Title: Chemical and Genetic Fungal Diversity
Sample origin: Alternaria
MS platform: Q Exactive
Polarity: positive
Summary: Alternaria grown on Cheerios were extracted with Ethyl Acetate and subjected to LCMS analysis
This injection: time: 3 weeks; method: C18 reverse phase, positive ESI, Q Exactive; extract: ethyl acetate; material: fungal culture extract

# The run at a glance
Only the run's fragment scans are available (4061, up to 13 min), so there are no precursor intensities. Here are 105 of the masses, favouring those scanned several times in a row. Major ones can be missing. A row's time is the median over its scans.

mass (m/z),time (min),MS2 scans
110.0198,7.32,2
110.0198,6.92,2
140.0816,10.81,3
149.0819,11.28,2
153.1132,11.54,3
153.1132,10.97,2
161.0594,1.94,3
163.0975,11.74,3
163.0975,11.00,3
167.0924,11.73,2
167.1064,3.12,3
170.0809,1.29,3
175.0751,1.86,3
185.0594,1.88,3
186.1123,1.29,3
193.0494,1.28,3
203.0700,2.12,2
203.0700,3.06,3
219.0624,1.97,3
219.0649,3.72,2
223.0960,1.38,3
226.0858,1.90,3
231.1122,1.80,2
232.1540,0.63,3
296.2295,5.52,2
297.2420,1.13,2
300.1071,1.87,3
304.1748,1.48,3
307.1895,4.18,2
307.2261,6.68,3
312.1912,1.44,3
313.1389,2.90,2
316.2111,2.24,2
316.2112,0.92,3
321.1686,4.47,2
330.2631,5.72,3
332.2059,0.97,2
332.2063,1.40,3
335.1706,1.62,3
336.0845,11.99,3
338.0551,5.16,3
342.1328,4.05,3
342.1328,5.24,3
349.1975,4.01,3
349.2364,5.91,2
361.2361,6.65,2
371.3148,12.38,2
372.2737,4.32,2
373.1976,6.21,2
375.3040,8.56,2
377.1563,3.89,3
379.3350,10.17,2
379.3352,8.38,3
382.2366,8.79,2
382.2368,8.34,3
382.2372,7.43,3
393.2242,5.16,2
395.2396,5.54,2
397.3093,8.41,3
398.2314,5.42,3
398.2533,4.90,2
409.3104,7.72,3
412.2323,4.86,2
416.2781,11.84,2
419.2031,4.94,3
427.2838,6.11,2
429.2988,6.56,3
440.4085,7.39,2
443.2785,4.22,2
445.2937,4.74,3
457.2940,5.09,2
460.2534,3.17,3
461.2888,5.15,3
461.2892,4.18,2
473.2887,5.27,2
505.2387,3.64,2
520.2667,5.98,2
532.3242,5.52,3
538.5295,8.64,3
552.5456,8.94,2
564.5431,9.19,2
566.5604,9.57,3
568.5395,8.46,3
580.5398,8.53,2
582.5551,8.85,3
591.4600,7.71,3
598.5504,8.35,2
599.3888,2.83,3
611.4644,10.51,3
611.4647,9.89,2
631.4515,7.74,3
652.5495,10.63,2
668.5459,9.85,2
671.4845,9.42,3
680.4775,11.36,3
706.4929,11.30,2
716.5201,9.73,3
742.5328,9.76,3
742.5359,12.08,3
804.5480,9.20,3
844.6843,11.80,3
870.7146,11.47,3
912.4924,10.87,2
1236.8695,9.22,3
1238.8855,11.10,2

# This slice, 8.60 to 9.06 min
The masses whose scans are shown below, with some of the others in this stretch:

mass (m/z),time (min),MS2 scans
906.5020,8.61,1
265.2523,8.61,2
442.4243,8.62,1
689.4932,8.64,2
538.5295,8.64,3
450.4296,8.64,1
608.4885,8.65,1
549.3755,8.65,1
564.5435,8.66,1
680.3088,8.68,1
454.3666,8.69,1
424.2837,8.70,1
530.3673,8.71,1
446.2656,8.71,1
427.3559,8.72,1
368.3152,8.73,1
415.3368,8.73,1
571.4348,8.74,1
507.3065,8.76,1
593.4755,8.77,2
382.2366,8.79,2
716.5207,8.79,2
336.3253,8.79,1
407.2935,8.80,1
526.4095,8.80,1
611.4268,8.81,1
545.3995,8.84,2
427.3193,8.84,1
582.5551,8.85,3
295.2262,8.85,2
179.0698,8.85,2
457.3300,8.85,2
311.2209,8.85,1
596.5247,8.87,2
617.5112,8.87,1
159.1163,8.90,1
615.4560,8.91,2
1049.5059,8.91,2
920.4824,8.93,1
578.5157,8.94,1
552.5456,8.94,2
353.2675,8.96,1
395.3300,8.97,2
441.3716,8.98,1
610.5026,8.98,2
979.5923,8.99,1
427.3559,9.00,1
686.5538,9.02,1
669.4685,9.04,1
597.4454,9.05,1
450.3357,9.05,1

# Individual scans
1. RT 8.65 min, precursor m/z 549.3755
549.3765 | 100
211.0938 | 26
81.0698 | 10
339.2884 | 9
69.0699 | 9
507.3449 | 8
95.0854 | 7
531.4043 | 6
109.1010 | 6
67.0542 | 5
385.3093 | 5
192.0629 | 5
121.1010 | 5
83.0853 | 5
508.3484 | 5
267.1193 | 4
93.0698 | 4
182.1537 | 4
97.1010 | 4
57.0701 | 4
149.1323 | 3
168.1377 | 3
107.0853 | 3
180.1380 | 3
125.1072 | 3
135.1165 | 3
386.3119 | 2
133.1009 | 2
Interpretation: Tentative composition C30H54NaO7+.
Fragment ions:
  m/z 57.0701 C4H9+
  m/z 67.0542 C5H7+
  m/z 69.0699 C5H9+
  m/z 81.0698 C6H9+
  m/z 83.0853 C6H11+
  m/z 93.0698 C7H9+
  m/z 95.0854 C7H11+
  m/z 97.1010 C7H13+
  m/z 107.0853 C8H11+
  m/z 109.1010 C8H13+
  m/z 133.1009 C10H13+
  m/z 135.1165 C10H15+
  m/z 149.1323 C11H17+
  m/z 211.0938 C9H16NaO4+
  m/z 267.1193 C12H20NaO5+
  m/z 339.2884 C21H39O3+
  m/z 549.3765 C30H54NaO7+ (precursor)

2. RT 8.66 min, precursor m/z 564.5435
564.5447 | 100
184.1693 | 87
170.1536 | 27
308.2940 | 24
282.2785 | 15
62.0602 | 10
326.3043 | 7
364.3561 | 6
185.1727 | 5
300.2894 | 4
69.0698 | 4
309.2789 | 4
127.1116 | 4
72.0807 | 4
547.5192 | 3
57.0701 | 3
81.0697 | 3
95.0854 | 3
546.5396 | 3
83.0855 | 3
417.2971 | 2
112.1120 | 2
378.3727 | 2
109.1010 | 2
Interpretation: Low-mass fragments fit 170.1536 C10H20NO+, 62.0602 C2H8NO+. Candidate ion formulas, none certain: C35H70N3O2+ 0.38.

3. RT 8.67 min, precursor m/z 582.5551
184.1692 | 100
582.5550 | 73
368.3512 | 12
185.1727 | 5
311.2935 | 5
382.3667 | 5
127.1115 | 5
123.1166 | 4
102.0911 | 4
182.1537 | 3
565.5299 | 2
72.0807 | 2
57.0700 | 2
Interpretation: Tentative composition C35H72N3O3+. A better scan would help confirm this.
Fragment ions:
  m/z 123.1166 C9H15+
  m/z 127.1115 C8H15O+
  m/z 184.1692 C11H22NO+
  m/z 311.2935 C20H39O2+
  m/z 368.3512 C23H46NO2+
  m/z 382.3667 C24H48NO2+
  m/z 582.5550 C35H72N3O3+ (precursor)

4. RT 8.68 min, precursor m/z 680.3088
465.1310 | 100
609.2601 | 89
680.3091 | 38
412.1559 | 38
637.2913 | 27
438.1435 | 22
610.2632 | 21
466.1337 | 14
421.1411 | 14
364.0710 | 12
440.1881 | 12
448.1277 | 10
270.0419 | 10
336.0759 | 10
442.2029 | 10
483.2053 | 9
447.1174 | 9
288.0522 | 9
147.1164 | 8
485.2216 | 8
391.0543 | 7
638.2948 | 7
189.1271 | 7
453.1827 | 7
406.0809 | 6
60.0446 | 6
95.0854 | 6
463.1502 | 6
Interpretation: Low-mass fragments fit 147.1164 C11H15+, 95.0854 C7H11+, 60.0446 C2H6NO+.

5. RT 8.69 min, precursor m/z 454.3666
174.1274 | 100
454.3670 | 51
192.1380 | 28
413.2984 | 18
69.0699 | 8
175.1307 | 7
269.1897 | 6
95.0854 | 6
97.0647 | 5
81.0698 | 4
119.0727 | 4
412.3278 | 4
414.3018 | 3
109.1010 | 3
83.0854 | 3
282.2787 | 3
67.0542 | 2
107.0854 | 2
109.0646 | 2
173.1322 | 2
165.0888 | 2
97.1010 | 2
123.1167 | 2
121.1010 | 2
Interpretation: Tentative composition C30H48NO2+. This ion alone may not settle the call.
Fragment ions:
  m/z 69.0699 C5H9+
  m/z 81.0698 C6H9+
  m/z 95.0854 C7H11+
  m/z 97.0647 C6H9O+
  m/z 174.1274 C12H16N+
  m/z 192.1380 C12H18NO+
  m/z 269.1897 C19H25O+
  m/z 454.3670 C30H48NO2+ (precursor)

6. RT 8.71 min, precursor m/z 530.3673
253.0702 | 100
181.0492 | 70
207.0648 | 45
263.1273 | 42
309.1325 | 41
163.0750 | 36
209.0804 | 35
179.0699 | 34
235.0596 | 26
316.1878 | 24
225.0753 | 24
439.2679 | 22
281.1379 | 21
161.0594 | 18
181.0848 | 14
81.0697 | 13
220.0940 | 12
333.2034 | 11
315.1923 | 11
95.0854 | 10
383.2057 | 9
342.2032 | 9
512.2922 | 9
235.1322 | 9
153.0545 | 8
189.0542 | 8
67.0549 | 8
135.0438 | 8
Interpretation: Likely formula C28H48O8 ([M+NH4]+, ion C28H52NO8+).
Fragment ions:
  m/z 67.0549 C5H7+
  m/z 81.0697 C6H9+
  m/z 95.0854 C7H11+
  m/z 135.0438 C8H7O2+
  m/z 153.0545 C8H9O3+
  m/z 161.0594 C10H9O2+
  m/z 163.0750 C10H11O2+
  m/z 179.0699 C10H11O3+
  m/z 181.0492 C9H9O4+
  m/z 181.0848 C10H13O3+
  m/z 189.0542 C11H9O3+
  m/z 207.0648 C11H11O4+
  m/z 209.0804 C11H13O4+
  m/z 225.0753 C11H13O5+
  m/z 235.0596 C12H11O5+
  m/z 235.1322 C14H19O3+
  m/z 253.0702 C12H13O6+
  m/z 263.1273 C15H19O4+
  m/z 281.1379 C15H21O5+

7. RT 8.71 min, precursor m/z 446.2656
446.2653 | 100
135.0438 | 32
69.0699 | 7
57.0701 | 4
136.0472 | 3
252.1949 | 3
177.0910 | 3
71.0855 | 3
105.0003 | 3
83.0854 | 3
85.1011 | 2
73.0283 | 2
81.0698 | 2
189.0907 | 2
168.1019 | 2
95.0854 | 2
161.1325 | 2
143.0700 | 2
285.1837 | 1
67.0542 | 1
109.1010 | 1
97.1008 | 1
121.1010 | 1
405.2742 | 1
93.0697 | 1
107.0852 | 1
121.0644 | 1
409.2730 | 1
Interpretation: Likely formula C27H37NO3 ([M+Na]+, ion C27H37NNaO3+). This ion alone may not settle the call.
Fragment ions:
  m/z 57.0701 C4H9+
  m/z 67.0542 C5H7+
  m/z 69.0699 C5H9+
  m/z 71.0855 C5H11+
  m/z 73.0283 C3H5O2+
  m/z 81.0698 C6H9+
  m/z 83.0854 C6H11+
  m/z 85.1011 C6H13+
  m/z 95.0854 C7H11+
  m/z 135.0438 C8H7O2+
  m/z 143.0700 C7H11O3+
  m/z 161.1325 C12H17+
  m/z 168.1019 C9H14NO2+
  m/z 177.0910 C11H13O2+
  m/z 189.0907 C12H13O2+
  m/z 252.1949 C15H26NO2+
  m/z 285.1837 C19H25O2+
  m/z 446.2653 C27H37NNaO3+ (precursor)

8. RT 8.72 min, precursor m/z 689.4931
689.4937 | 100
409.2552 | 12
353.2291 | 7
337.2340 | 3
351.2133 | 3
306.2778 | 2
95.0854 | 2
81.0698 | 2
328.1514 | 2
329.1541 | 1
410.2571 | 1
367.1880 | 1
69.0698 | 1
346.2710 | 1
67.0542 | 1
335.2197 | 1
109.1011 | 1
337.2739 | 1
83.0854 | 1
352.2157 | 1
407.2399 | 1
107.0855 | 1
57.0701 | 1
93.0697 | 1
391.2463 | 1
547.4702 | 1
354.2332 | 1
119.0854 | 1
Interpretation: Low-mass fragments fit 109.1011 C8H13+, 107.0855 C8H11+, 95.0854 C7H11+, 93.0697 C7H9+, 83.0854 C6H11+, 81.0698 C6H9+, 69.0698 C5H9+, 67.0542 C5H7+, 57.0701 C4H9+.

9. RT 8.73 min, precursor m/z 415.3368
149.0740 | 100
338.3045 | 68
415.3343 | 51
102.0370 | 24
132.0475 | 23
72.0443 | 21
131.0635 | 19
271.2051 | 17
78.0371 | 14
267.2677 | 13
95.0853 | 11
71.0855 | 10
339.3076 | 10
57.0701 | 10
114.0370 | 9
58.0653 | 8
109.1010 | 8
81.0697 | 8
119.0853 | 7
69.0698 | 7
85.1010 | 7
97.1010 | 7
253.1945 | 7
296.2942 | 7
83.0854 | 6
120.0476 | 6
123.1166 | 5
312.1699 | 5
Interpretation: Low-mass fragments fit 123.1166 C9H15+, 119.0853 C9H11+, 109.1010 C8H13+, 97.1010 C7H13+, 95.0853 C7H11+, 85.1010 C6H13+, 83.0854 C6H11+, 81.0697 C6H9+, 72.0443 C3H6NO+, 71.0855 C5H11+, 69.0698 C5H9+, 58.0653 C3H8N+, 57.0701 C4H9+.

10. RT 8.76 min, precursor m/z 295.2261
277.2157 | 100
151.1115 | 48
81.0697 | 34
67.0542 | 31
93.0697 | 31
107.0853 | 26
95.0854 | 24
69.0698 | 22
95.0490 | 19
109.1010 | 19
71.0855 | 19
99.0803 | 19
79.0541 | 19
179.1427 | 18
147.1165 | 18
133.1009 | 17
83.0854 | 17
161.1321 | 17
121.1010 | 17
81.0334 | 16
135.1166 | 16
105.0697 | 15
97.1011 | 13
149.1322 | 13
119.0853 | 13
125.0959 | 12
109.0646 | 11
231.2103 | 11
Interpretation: Tentatively the lipid FA 18:3;O (C18H30O3, [M+H]+).
Fragment ions:
  m/z 67.0542 C5H7+
  m/z 69.0698 C5H9+
  m/z 71.0855 C5H11+
  m/z 79.0541 C6H7+
  m/z 81.0334 C5H5O+
  m/z 81.0697 C6H9+
  m/z 83.0854 C6H11+
  m/z 93.0697 C7H9+
  m/z 95.0490 C6H7O+
  m/z 95.0854 C7H11+
  m/z 97.1011 C7H13+
  m/z 99.0803 C6H11O+
  m/z 105.0697 C8H9+
  m/z 107.0853 C8H11+
  m/z 109.0646 C7H9O+
  m/z 109.1010 C8H13+
  m/z 119.0853 C9H11+
  m/z 125.0959 C8H13O+
  m/z 133.1009 C10H13+
  m/z 135.1166 C10H15+
  m/z 147.1165 C11H15+
  m/z 149.1322 C11H17+
  m/z 151.1115 C10H15O+
  m/z 161.1321 C12H17+
  m/z 179.1427 C12H19O+
  m/z 231.2103 C17H27+ (CH2O2 + H2O lost)
  m/z 277.2157 C18H29O2+ (H2O lost)

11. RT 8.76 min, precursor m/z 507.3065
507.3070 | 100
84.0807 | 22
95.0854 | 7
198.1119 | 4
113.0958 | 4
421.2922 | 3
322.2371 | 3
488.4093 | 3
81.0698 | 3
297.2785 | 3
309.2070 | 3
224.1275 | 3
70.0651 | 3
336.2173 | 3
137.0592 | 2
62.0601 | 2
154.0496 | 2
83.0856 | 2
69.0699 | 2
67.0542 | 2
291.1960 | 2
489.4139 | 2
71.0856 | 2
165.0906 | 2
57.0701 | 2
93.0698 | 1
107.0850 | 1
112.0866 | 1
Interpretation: Low-mass fragments fit 154.0496 C7H8NO3+, 113.0958 C7H13O+, 112.0866 C5H10N3+, 107.0850 C8H11+, 95.0854 C7H11+, 93.0698 C7H9+, 84.0807 C5H10N+, 83.0856 C6H11+, 81.0698 C6H9+, 71.0856 C5H11+, 70.0651 C4H8N+, 69.0699 C5H9+, 67.0542 C5H7+, 62.0601 C2H8NO+, 57.0701 C4H9+. Often a marker: 84.0807 (lysine or pipecolate immonium); isomers are possible. Candidate ion formulas, none certain: C28H39N6O3+ 0.22.

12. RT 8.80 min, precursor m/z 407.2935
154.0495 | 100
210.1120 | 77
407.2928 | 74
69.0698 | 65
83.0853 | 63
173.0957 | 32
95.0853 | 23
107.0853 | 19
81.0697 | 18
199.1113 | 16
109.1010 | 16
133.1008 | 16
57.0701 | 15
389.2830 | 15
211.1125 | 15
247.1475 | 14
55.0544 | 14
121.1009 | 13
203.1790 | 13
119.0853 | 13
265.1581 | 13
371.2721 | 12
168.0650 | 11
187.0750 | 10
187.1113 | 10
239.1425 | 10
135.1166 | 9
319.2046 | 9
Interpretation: Tentative composition C28H39O2+. A better scan would help confirm this.
Fragment ions:
  m/z 55.0544 C4H7+
  m/z 57.0701 C4H9+
  m/z 69.0698 C5H9+
  m/z 81.0697 C6H9+
  m/z 83.0853 C6H11+
  m/z 95.0853 C7H11+
  m/z 107.0853 C8H11+
  m/z 109.1010 C8H13+
  m/z 119.0853 C9H11+
  m/z 133.1008 C10H13+
  m/z 135.1166 C10H15+
  m/z 173.0957 C12H13O+
  m/z 187.0750 C12H11O2+
  m/z 187.1113 C13H15O+
  m/z 199.1113 C14H15O+
  m/z 203.1790 C15H23+
  m/z 239.1425 C17H19O+
  m/z 247.1475 C19H19+
  m/z 265.1581 C19H21O+
  m/z 319.2046 C23H27O+ (C5H12O lost)
  m/z 371.2721 C28H35+ (2 H2O lost)
  m/z 389.2830 C28H37O+ (H2O lost)
  m/z 407.2928 C28H39O2+ (precursor)

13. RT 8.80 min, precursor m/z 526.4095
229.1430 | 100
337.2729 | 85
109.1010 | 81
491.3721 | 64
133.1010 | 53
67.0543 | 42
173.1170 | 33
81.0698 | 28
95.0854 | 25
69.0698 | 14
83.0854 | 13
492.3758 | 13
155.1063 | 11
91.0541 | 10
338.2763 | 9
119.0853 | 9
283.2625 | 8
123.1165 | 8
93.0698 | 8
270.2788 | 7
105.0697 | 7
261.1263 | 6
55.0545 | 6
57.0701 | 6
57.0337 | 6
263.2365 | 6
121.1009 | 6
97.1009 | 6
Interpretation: Likely formula C30H52O6 ([M+NH4]+, ion C30H56NO6+).
Fragment ions:
  m/z 55.0545 C4H7+
  m/z 57.0337 C3H5O+
  m/z 57.0701 C4H9+
  m/z 67.0543 C5H7+
  m/z 69.0698 C5H9+
  m/z 81.0698 C6H9+
  m/z 83.0854 C6H11+
  m/z 91.0541 C7H7+
  m/z 93.0698 C7H9+
  m/z 95.0854 C7H11+
  m/z 97.1009 C7H13+
  m/z 105.0697 C8H9+
  m/z 109.1010 C8H13+
  m/z 119.0853 C9H11+
  m/z 123.1165 C9H15+
  m/z 133.1010 C10H13+
  m/z 155.1063 C9H15O2+
  m/z 173.1170 C9H17O3+
  m/z 229.1430 C12H21O4+
  m/z 263.2365 C18H31O+
  m/z 270.2788 C17H36NO+
  m/z 283.2625 C18H35O2+
  m/z 337.2729 C21H37O3+
  m/z 491.3721 C30H51O5+ (H2O + NH3 lost)

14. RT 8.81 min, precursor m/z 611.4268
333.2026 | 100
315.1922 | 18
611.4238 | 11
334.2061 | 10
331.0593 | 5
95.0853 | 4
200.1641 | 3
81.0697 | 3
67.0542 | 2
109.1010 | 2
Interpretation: Tentative composition C36H60NaO6+. A better scan would help confirm this.
Fragment ions:
  m/z 315.1922 C18H28NaO3+
  m/z 333.2026 C18H30NaO4+
  m/z 611.4238 C36H60NaO6+ (precursor)

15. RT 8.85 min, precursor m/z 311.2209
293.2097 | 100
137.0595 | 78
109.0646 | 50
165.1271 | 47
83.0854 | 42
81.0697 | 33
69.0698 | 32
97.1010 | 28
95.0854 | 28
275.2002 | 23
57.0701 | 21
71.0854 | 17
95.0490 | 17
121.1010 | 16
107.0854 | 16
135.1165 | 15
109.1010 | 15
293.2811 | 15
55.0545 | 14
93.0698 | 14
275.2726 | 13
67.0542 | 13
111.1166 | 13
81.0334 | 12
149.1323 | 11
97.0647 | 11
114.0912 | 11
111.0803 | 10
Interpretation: Likely formula C18H30O4 ([M+H]+, ion C18H31O4+).
Fragment ions:
  m/z 55.0545 C4H7+
  m/z 57.0701 C4H9+
  m/z 67.0542 C5H7+
  m/z 69.0698 C5H9+
  m/z 71.0854 C5H11+
  m/z 81.0334 C5H5O+
  m/z 81.0697 C6H9+
  m/z 83.0854 C6H11+
  m/z 93.0698 C7H9+
  m/z 95.0490 C6H7O+
  m/z 95.0854 C7H11+
  m/z 97.0647 C6H9O+
  m/z 97.1010 C7H13+
  m/z 107.0854 C8H11+
  m/z 109.0646 C7H9O+
  m/z 109.1010 C8H13+
  m/z 111.0803 C7H11O+
  m/z 111.1166 C8H15+
  m/z 135.1165 C10H15+
  m/z 137.0595 C8H9O2+
  m/z 149.1323 C11H17+
  m/z 165.1271 C11H17O+
  m/z 275.2002 C18H27O2+ (2 H2O lost)
  m/z 293.2097 C18H29O3+ (H2O lost)

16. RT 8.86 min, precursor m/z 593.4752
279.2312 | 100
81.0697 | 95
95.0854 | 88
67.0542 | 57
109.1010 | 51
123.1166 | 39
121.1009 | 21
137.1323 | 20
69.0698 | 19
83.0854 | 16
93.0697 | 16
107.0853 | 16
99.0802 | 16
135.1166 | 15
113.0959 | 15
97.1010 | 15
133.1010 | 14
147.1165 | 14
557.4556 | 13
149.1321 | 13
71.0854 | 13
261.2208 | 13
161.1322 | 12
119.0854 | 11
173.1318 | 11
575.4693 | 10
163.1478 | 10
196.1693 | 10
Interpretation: The ion is C36H65O6+.
Fragment ions:
  m/z 67.0542 C5H7+
  m/z 69.0698 C5H9+
  m/z 71.0854 C5H11+
  m/z 81.0697 C6H9+
  m/z 83.0854 C6H11+
  m/z 93.0697 C7H9+
  m/z 95.0854 C7H11+
  m/z 97.1010 C7H13+
  m/z 99.0802 C6H11O+
  m/z 107.0853 C8H11+
  m/z 109.1010 C8H13+
  m/z 113.0959 C7H13O+
  m/z 119.0854 C9H11+
  m/z 123.1166 C9H15+
  m/z 133.1010 C10H13+
  m/z 135.1166 C10H15+
  m/z 137.1323 C10H17+
  m/z 147.1165 C11H15+
  m/z 149.1321 C11H17+
  m/z 161.1322 C12H17+
  m/z 163.1478 C12H19+
  m/z 173.1318 C13H17+
  m/z 261.2208 C18H29O+
  m/z 279.2312 C18H31O2+
  m/z 557.4556 C36H61O4+ (2 H2O lost)

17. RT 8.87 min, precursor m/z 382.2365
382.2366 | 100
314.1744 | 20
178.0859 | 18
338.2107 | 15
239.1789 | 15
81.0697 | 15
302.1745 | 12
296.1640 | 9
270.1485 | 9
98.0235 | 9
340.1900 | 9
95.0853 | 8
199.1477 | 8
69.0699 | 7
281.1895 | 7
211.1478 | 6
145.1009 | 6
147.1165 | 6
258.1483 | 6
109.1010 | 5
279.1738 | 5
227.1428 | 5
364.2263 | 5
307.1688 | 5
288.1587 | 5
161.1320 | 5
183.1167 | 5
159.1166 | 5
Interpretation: [M+H-H2O]+ of C24H33NO4; a weak lead is Altersetin, CC=CC=CC1C=CC2CC(C)CCC2C1(C)C(O)=C1C(=O)NC(C(C)O)C1=O or something close to it.
Fragment ions:
  m/z 69.0699 C5H9+
  m/z 81.0697 C6H9+
  m/z 95.0853 C7H11+
  m/z 98.0235 C4H4NO2+
  m/z 109.1010 C8H13+
  m/z 145.1009 C11H13+
  m/z 147.1165 C11H15+
  m/z 159.1166 C12H15+
  m/z 161.1320 C12H17+
  m/z 178.0859 C10H12NO2+
  m/z 183.1167 C14H15+
  m/z 199.1477 C15H19+
  m/z 211.1478 C16H19+
  m/z 227.1428 C16H19O+
  m/z 239.1789 C18H23+
  m/z 258.1483 C16H20NO2+
  m/z 270.1485 C17H20NO2+
  m/z 279.1738 C20H23O+
  m/z 281.1895 C20H25O+
  m/z 288.1587 C17H22NO3+ (C7H10 lost)
  m/z 296.1640 C19H22NO2+ (C5H10O lost)
  m/z 302.1745 C18H24NO3+ (C6H8 lost)
  m/z 307.1688 C21H23O2+ (C3H9NO lost)
  m/z 314.1744 C19H24NO3+ (C5H8 lost)
  m/z 338.2107 C22H28NO2+ (C2H4O lost)
  m/z 340.1900 C21H26NO3+ (C3H6 lost)
  m/z 364.2263 C24H30NO2+ (H2O lost)
  m/z 382.2366 C24H32NO3+ (precursor)
Possible structures for C24H33NO4 [M+H-H2O]+ (probability):
  0.13 Altersetin, CC=CC=CC1C=CC2CC(C)CCC2C1(C)C(O)=C1C(=O)NC(C(C)O)C1=O
  0.87 not listed

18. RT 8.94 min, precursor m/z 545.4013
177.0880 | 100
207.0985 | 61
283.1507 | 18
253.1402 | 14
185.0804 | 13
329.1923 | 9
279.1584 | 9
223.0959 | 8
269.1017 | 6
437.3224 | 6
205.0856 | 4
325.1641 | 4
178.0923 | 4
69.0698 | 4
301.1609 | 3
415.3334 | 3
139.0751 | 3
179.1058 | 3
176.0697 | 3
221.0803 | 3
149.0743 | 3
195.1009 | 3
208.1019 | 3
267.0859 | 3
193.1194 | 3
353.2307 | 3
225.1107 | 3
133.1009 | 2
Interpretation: Tentative composition C28H58NaO8+. This ion alone may not settle the call.
Fragment ions:
  m/z 185.0804 C9H13O4+
  m/z 329.1923 C15H30NaO6+

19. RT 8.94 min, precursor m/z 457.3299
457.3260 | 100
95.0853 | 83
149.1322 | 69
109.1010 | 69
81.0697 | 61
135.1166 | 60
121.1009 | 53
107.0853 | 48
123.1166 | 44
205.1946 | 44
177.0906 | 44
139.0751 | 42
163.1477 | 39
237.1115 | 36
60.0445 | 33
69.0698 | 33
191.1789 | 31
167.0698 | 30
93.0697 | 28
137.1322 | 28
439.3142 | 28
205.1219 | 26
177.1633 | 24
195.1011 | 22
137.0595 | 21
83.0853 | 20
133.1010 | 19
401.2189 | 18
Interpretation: Low-mass fragments fit 163.1477 C12H19+, 149.1322 C11H17+, 139.0751 C8H11O2+, 137.1322 C10H17+, 137.0595 C8H9O2+, 135.1166 C10H15+, 133.1010 C10H13+, 123.1166 C9H15+, 109.1010 C8H13+, 107.0853 C8H11+, 95.0853 C7H11+, 93.0697 C7H9+, 83.0853 C6H11+, 81.0697 C6H9+, 69.0698 C5H9+, 60.0445 C2H6NO+.

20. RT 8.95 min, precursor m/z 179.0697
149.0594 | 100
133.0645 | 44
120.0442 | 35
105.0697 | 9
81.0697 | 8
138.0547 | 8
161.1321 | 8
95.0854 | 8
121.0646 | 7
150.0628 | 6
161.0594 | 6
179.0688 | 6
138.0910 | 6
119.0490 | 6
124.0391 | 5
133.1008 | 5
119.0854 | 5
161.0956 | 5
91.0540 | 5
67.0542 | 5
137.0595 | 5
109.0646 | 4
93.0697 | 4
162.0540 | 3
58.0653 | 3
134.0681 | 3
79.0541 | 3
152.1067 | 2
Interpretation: Likely formula C10H10O3 ([M+H]+, ion C10H11O3+).
Fragment ions:
  m/z 67.0542 C5H7+
  m/z 81.0697 C6H9+ (C4H2O3 lost)
  m/z 91.0540 C7H7+ (C3H4O3 lost)
  m/z 95.0854 C7H11+ (C3O3 lost)
  m/z 105.0697 C8H9+ (C2H2O3 lost)
  m/z 119.0490 C8H7O+ (C2H4O2 lost)
  m/z 121.0646 C8H9O+ (C2H2O2 lost)
  m/z 133.0645 C9H9O+ (CH2O2 lost)
  m/z 137.0595 C8H9O2+ (C2H2O lost)
  m/z 149.0594 C9H9O2+ (CH2O lost)
  m/z 161.0594 C10H9O2+ (H2O lost)
  m/z 179.0688 C10H11O3+ (precursor)

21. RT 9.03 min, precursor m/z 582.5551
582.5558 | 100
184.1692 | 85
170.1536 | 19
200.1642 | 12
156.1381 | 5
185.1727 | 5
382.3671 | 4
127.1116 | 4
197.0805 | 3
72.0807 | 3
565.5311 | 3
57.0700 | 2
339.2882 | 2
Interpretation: Tentative composition C35H72N3O3+.
Fragment ions:
  m/z 127.1116 C8H15O+
  m/z 156.1381 C9H18NO+
  m/z 170.1536 C10H20NO+
  m/z 184.1692 C11H22NO+
  m/z 200.1642 C11H22NO2+
  m/z 382.3671 C24H48NO2+
  m/z 582.5558 C35H72N3O3+ (precursor)

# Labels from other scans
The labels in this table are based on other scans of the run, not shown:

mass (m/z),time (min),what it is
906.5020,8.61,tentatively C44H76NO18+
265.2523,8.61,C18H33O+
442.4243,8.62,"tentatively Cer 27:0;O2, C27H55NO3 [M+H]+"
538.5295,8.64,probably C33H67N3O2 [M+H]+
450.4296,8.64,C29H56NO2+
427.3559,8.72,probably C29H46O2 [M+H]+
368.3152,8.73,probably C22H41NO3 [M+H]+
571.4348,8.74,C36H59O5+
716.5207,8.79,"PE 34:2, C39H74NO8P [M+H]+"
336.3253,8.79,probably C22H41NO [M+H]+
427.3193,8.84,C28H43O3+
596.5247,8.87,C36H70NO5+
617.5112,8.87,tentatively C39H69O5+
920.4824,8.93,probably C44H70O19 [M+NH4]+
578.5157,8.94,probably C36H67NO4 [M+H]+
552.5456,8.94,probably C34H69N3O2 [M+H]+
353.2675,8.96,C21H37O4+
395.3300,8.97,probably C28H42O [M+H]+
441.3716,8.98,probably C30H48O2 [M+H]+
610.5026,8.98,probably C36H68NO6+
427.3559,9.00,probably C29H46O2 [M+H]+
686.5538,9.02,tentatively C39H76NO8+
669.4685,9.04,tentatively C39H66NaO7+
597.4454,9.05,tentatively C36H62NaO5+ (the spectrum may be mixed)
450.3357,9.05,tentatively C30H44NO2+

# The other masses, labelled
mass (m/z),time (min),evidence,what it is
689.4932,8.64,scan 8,no label
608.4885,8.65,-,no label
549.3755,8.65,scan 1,tentatively C30H54NaO7+
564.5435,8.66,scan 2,no label
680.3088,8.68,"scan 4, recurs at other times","no label (perhaps background, or a peak's tail)"
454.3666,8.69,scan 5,tentatively C30H48NO2+
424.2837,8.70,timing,probably [M+H]+ of the molecule that gives 446.2656 (C27H37NO3)
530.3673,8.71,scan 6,probably C28H48O8 [M+NH4]+
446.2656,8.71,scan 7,probably C27H37NO3 [M+Na]+
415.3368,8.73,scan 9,no label
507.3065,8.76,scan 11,no label
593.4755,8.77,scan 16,C36H65O6+
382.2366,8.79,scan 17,"tentatively Altersetin or an isomer, C24H33NO4 [M+H-H2O]+"
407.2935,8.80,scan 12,tentatively C28H39O2+
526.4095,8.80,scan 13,probably C30H52O6 [M+NH4]+
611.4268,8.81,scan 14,tentatively C36H60NaO6+
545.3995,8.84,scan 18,tentatively C28H58NaO8+
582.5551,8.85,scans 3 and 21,tentatively C35H72N3O3+
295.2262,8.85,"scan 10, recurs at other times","tentatively FA 18:3;O, C18H30O3 [M+H]+ (perhaps background, or a peak's tail)"
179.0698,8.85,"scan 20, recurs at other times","probably C10H10O3 [M+H]+ (perhaps background, or a peak's tail)"
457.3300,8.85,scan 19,no label
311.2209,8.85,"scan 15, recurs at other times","probably C18H30O4 [M+H]+ (perhaps background, or a peak's tail)"
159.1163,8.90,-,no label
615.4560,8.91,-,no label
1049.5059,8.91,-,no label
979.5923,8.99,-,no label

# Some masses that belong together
- At 8.71 min, 2 masses probably come from one molecule, C27H37NO3: 446.2656 [M+Na]+ and 424.2837 [M+H]+.